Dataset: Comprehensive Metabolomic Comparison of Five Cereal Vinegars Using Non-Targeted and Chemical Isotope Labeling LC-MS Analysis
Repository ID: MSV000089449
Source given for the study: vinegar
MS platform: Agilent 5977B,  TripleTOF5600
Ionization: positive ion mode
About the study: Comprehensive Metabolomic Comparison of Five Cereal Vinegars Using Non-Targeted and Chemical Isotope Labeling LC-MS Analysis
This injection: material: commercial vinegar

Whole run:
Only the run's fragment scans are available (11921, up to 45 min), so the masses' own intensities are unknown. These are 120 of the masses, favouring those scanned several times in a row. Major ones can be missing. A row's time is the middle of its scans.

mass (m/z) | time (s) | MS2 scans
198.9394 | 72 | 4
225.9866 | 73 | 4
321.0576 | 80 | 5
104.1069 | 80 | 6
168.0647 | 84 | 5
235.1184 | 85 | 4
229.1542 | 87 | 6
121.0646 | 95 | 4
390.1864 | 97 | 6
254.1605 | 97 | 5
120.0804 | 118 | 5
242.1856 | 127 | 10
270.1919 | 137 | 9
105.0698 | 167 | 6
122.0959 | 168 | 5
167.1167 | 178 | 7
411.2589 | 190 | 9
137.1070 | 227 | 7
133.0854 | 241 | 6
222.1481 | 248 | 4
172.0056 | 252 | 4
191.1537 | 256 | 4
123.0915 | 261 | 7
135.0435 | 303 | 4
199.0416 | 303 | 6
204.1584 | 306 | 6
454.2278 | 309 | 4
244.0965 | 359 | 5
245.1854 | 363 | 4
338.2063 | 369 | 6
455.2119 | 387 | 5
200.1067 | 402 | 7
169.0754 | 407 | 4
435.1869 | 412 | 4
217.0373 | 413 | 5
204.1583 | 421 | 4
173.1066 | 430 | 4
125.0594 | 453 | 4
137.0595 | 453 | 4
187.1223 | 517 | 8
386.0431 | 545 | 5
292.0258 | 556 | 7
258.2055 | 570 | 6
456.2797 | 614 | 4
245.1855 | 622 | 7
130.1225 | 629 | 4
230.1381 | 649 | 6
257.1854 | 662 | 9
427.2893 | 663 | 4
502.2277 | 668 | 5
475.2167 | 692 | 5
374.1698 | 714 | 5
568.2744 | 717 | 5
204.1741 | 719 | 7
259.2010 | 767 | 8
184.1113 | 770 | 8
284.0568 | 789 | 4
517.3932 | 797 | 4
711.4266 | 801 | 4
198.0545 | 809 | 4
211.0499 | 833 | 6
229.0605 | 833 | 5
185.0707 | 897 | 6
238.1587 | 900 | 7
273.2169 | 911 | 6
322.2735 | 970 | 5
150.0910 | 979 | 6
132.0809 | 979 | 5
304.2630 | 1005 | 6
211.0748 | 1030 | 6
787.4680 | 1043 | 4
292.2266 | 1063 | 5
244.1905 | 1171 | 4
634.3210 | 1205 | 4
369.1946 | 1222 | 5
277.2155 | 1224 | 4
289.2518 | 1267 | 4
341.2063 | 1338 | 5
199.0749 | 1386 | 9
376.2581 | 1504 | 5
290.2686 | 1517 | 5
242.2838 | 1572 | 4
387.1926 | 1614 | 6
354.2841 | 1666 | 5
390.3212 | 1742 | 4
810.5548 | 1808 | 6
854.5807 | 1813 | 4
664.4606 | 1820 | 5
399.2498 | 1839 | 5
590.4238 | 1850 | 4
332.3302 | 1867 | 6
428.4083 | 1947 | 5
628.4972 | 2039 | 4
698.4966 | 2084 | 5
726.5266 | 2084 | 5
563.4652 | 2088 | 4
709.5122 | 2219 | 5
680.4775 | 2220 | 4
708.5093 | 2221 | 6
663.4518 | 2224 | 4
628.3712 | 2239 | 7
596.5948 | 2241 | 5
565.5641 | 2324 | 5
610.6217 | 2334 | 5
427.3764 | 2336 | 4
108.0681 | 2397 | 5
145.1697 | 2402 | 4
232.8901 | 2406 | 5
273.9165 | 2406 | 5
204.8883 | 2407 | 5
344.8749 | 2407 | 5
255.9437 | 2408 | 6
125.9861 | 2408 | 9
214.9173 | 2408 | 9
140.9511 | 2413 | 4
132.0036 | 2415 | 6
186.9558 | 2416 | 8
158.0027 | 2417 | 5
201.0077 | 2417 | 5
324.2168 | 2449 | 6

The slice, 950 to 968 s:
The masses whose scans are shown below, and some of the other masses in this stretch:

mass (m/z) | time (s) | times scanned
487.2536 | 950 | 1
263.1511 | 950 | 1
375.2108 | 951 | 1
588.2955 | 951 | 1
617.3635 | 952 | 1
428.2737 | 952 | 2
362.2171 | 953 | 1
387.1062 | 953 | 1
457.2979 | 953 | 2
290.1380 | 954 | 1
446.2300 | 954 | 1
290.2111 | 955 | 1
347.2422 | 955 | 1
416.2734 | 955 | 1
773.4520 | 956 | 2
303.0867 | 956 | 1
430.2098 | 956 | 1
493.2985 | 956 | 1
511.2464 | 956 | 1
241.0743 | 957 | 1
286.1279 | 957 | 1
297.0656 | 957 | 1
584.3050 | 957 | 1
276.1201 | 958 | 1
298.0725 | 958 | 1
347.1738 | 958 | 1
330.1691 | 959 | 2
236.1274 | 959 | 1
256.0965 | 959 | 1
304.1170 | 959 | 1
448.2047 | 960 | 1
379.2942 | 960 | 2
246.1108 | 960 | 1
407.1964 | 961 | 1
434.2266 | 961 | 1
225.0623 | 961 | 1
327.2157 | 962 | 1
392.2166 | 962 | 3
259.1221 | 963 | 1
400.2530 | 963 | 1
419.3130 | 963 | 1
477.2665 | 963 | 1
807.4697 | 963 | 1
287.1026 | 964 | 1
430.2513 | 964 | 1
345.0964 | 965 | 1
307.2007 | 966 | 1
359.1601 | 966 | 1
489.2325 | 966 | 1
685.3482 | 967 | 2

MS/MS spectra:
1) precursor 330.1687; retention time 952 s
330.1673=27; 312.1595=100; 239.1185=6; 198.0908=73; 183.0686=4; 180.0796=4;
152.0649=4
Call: C19H24NO4+; most likely C19H23NO4 as [M+H]+. No structure assigned. Confidence 0.92.
Peak assignments: 330.1673: precursor; 312.1595: C19H22NO3+ (loss of H2O); 198.0908: C13H12NO+

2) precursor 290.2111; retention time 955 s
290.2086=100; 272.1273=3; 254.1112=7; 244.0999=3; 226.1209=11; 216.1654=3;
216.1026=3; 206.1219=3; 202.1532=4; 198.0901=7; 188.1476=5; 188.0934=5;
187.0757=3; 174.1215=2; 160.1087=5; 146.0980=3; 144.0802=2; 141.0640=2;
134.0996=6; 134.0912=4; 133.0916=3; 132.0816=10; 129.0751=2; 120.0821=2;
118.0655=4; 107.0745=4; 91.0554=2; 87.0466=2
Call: Fragments with one fitting formula: 144.0802 C10H10N+, 132.0816 C9H10N+, 118.0655 C8H8N+, 91.0554 C7H7+. Commonly read as 91.0554 (benzyl or tropylium), though other structures fit. No confident formula. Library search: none.

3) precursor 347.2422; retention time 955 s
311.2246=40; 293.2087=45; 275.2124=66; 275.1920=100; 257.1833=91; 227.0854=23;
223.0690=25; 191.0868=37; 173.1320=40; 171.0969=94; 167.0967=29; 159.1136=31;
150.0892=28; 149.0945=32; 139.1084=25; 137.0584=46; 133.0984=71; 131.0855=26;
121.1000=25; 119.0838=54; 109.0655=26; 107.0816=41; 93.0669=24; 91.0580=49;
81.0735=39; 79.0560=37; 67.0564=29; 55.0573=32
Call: Tentative composition C18H35O6+. A better scan would help confirm this. Much of the strong signal is not assigned to this ion.

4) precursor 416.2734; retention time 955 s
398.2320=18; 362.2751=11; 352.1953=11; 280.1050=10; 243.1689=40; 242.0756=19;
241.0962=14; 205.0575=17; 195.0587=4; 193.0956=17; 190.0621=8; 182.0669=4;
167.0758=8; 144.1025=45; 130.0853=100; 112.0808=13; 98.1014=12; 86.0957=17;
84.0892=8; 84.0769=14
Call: Fragments with one fitting formula: 144.1025 C7H14NO2+, 86.0957 C5H12N+. Commonly read as 86.0957 (leucine or isoleucine immonium), though other structures fit. No confident formula. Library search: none.

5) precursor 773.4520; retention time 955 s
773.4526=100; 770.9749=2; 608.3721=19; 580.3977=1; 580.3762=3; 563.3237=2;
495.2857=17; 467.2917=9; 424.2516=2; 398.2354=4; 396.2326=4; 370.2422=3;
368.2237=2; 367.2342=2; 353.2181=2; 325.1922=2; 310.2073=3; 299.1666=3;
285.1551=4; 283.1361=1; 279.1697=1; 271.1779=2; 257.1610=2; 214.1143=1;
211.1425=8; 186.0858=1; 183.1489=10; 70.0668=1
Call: C38H61N8O9+; most likely C38H60N8O9 as [M+H]+. No structure assigned. Confidence 0.94. Likely class: Polypeptides.
Peak assignments: 773.4526: precursor; 283.1361: C7H19N6O6+; 257.1610: C11H21N4O3+; 183.1489: C10H19N2O+

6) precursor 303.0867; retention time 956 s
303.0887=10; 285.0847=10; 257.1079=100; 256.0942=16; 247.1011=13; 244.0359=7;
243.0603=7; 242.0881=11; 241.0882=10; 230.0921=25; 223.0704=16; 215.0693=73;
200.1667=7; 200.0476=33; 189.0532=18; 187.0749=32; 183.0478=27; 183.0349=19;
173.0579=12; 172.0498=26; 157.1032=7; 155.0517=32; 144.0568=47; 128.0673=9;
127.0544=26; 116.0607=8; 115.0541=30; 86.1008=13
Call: Tentative composition C16H15O6+.

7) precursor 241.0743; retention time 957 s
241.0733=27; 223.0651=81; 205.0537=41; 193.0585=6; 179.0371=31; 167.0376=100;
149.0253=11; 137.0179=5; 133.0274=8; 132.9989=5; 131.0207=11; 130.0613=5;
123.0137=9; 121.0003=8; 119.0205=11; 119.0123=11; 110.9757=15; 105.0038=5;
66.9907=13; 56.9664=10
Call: Reads as siloxane background ion. Confidence 0.95.

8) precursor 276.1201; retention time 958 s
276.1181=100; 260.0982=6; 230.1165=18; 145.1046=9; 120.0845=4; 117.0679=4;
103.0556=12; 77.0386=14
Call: Mass differences fit CH2O2 to 230.1165. Fragments with one fitting formula: 77.0386 C6H5+. No confident formula. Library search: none.

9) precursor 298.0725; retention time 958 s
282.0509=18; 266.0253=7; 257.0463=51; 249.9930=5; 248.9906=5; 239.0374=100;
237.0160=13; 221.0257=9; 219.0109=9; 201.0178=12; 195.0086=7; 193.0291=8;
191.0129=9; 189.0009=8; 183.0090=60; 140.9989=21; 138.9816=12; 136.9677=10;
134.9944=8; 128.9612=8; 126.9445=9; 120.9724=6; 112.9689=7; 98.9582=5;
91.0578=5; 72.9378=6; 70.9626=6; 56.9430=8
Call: Likely iron adduct ion: FeC12H20NO4+. Confidence 0.78.

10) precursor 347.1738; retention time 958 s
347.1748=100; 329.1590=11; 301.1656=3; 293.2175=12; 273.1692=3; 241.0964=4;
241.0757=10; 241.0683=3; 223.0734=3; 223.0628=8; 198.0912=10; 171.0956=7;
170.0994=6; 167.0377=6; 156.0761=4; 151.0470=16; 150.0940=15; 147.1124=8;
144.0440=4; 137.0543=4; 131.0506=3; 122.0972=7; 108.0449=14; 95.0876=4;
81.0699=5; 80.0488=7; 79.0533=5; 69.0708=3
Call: Tentative composition C22H23N2O2+. Possibly formed in the source.

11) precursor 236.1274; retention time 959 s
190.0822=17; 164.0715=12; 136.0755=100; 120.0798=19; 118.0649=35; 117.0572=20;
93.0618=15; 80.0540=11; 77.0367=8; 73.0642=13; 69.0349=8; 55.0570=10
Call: The ion is C13H18NO3+. Confidence 0.96.
Peak assignments: 164.0715: C9H10NO2+ (loss of C4H8O); 136.0755: C8H10NO+; 120.0798: C8H10N+; 118.0649: C8H8N+; 117.0572: C8H7N+•; 73.0642: C4H9O+

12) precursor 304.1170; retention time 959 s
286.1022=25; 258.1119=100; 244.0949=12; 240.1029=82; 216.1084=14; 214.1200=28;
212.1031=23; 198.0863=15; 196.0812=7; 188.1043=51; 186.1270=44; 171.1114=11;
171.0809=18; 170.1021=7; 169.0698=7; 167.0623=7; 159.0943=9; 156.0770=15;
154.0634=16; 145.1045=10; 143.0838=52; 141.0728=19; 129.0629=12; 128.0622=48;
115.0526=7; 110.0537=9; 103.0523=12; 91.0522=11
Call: C16H18NO5+; most likely C16H17NO5 as [M+H]+. No structure assigned.

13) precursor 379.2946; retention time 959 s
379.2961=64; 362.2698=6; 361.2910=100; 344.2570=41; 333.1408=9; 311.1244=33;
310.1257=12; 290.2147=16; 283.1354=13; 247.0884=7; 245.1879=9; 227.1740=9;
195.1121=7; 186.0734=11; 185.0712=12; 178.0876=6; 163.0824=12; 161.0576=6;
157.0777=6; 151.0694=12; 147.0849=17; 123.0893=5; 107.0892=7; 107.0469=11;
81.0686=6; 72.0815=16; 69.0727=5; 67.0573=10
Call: Tentative composition C22H39N2O3+.

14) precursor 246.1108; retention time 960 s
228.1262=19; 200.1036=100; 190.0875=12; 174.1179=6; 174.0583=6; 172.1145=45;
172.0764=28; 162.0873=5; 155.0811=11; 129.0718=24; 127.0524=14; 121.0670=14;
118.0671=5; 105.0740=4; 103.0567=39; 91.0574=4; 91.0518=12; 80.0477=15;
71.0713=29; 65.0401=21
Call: Tentative composition C14H16NO3+. This ion alone may not settle the call.

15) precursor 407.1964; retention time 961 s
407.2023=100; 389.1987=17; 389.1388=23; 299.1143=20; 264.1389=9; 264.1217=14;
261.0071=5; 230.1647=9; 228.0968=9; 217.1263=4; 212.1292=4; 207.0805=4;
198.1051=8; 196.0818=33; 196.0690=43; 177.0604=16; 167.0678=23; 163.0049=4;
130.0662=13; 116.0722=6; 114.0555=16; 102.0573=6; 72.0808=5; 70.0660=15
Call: Fragments with one fitting formula: 130.0662 C9H8N+, 114.0555 C5H8NO2+, 72.0808 C4H10N+, 70.0660 C4H8N+. Commonly read as 130.0662 (indole methylene), 70.0660 (proline immonium), though other structures fit. No confident formula. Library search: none.

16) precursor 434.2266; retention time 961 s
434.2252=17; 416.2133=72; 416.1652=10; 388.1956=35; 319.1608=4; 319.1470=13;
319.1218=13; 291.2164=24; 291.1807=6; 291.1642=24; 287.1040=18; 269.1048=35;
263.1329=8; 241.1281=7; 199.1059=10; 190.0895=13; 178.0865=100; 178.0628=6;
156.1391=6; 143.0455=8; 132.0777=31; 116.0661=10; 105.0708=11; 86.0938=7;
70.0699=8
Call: Fragments with one fitting formula: 156.1391 C9H18NO+, 105.0708 C8H9+. No confident formula. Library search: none.

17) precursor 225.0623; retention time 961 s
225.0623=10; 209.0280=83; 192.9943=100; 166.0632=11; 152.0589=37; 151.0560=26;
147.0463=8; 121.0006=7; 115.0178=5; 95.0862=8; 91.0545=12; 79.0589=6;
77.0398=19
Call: Fragments with one fitting formula: 91.0545 C7H7+. No confident formula. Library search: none.

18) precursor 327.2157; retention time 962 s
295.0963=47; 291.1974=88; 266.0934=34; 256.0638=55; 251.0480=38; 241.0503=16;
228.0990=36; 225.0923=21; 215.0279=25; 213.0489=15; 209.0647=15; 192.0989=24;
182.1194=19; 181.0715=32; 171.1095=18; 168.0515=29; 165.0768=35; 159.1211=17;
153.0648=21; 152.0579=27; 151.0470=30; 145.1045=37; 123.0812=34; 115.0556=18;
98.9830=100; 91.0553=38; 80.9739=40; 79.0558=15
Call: Mass differences fit 2 H2O to 291.1974. Fragments with one fitting formula: 123.0812 C8H11O+, 91.0553 C7H7+. Commonly read as 91.0553 (benzyl or tropylium), though other structures fit. No confident formula. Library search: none.

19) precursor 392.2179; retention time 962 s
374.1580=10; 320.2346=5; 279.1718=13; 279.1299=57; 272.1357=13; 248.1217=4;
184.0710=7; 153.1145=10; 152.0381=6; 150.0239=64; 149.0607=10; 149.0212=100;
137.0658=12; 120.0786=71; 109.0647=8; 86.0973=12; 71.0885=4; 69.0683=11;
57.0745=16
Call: Tentative composition C20H30N3O5+. This spectrum alone may not be enough to confirm it. Confidence 0.65.
Possible structures for C20H29N3O5 [M+H]+ (probability): Pro-Ile-Tyr, CCC(C)C(NC(=O)C1CCCN1)C(=O)NC(Cc1ccc(O)cc1)C(=O)O 15%; Pro-Leu-Tyr, CC(C)CC(NC(=O)C1CCCN1)C(=O)NC(Cc1ccc(O)cc1)C(=O)O 4%; not listed 81%
Peak assignments: 320.2346: C18H30N3O2+ (loss of C2O3); 279.1718: C15H23N2O3+; 272.1357: C12H20N2O5+•; 184.0710: C7H10N3O3+; 149.0607: C9H9O2+; 109.0647: C7H9O+; 86.0973: C5H12N+

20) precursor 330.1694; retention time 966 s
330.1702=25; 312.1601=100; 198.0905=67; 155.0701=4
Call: C19H24NO4+; most likely C19H23NO4 as [M+H]+. No structure assigned. Confidence 0.92.
Peak assignments: 330.1702: precursor; 312.1601: C19H22NO3+ (loss of H2O); 198.0905: C13H12NO+; 155.0701: C8H11O3+

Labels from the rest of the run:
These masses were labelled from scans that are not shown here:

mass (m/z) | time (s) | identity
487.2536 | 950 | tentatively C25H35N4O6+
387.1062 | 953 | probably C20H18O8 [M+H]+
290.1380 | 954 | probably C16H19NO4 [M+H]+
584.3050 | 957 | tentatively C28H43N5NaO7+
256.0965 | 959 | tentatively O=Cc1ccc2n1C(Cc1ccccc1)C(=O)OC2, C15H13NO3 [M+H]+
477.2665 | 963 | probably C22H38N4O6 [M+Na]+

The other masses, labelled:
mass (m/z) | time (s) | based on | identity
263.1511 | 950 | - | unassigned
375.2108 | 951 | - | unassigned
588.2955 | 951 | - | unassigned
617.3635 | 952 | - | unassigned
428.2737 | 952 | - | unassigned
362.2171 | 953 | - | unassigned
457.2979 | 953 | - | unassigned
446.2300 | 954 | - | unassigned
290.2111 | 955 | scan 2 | unassigned
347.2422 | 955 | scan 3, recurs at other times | tentatively C18H35O6+ (the spectrum may be mixed) (perhaps background, or a peak's tail)
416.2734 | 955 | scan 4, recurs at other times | unassigned (perhaps background, or a peak's tail)
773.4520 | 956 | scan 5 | probably C38H60N8O9 [M+H]+
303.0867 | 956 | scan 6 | tentatively C16H15O6+
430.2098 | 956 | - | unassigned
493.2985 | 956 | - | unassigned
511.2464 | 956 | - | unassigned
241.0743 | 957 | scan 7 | probably a siloxane background ion
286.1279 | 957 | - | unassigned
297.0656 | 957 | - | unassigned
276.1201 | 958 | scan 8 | unassigned
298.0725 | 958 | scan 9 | probably an iron adduct ion
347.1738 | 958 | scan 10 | tentatively C22H23N2O2+
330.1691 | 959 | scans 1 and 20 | probably C19H23NO4 [M+H]+
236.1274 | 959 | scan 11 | C13H18NO3+
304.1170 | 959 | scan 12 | probably C16H17NO5 [M+H]+
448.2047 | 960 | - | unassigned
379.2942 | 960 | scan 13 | tentatively C22H39N2O3+
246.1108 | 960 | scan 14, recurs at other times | tentatively C14H16NO3+ (perhaps background, or a peak's tail)
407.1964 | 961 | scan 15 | unassigned
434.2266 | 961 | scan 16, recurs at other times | unassigned (perhaps background, or a peak's tail)
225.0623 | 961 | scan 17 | unassigned
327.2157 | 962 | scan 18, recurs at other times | unassigned (perhaps background, or a peak's tail)
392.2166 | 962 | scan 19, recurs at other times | tentatively C20H30N3O5+ (perhaps background, or a peak's tail)
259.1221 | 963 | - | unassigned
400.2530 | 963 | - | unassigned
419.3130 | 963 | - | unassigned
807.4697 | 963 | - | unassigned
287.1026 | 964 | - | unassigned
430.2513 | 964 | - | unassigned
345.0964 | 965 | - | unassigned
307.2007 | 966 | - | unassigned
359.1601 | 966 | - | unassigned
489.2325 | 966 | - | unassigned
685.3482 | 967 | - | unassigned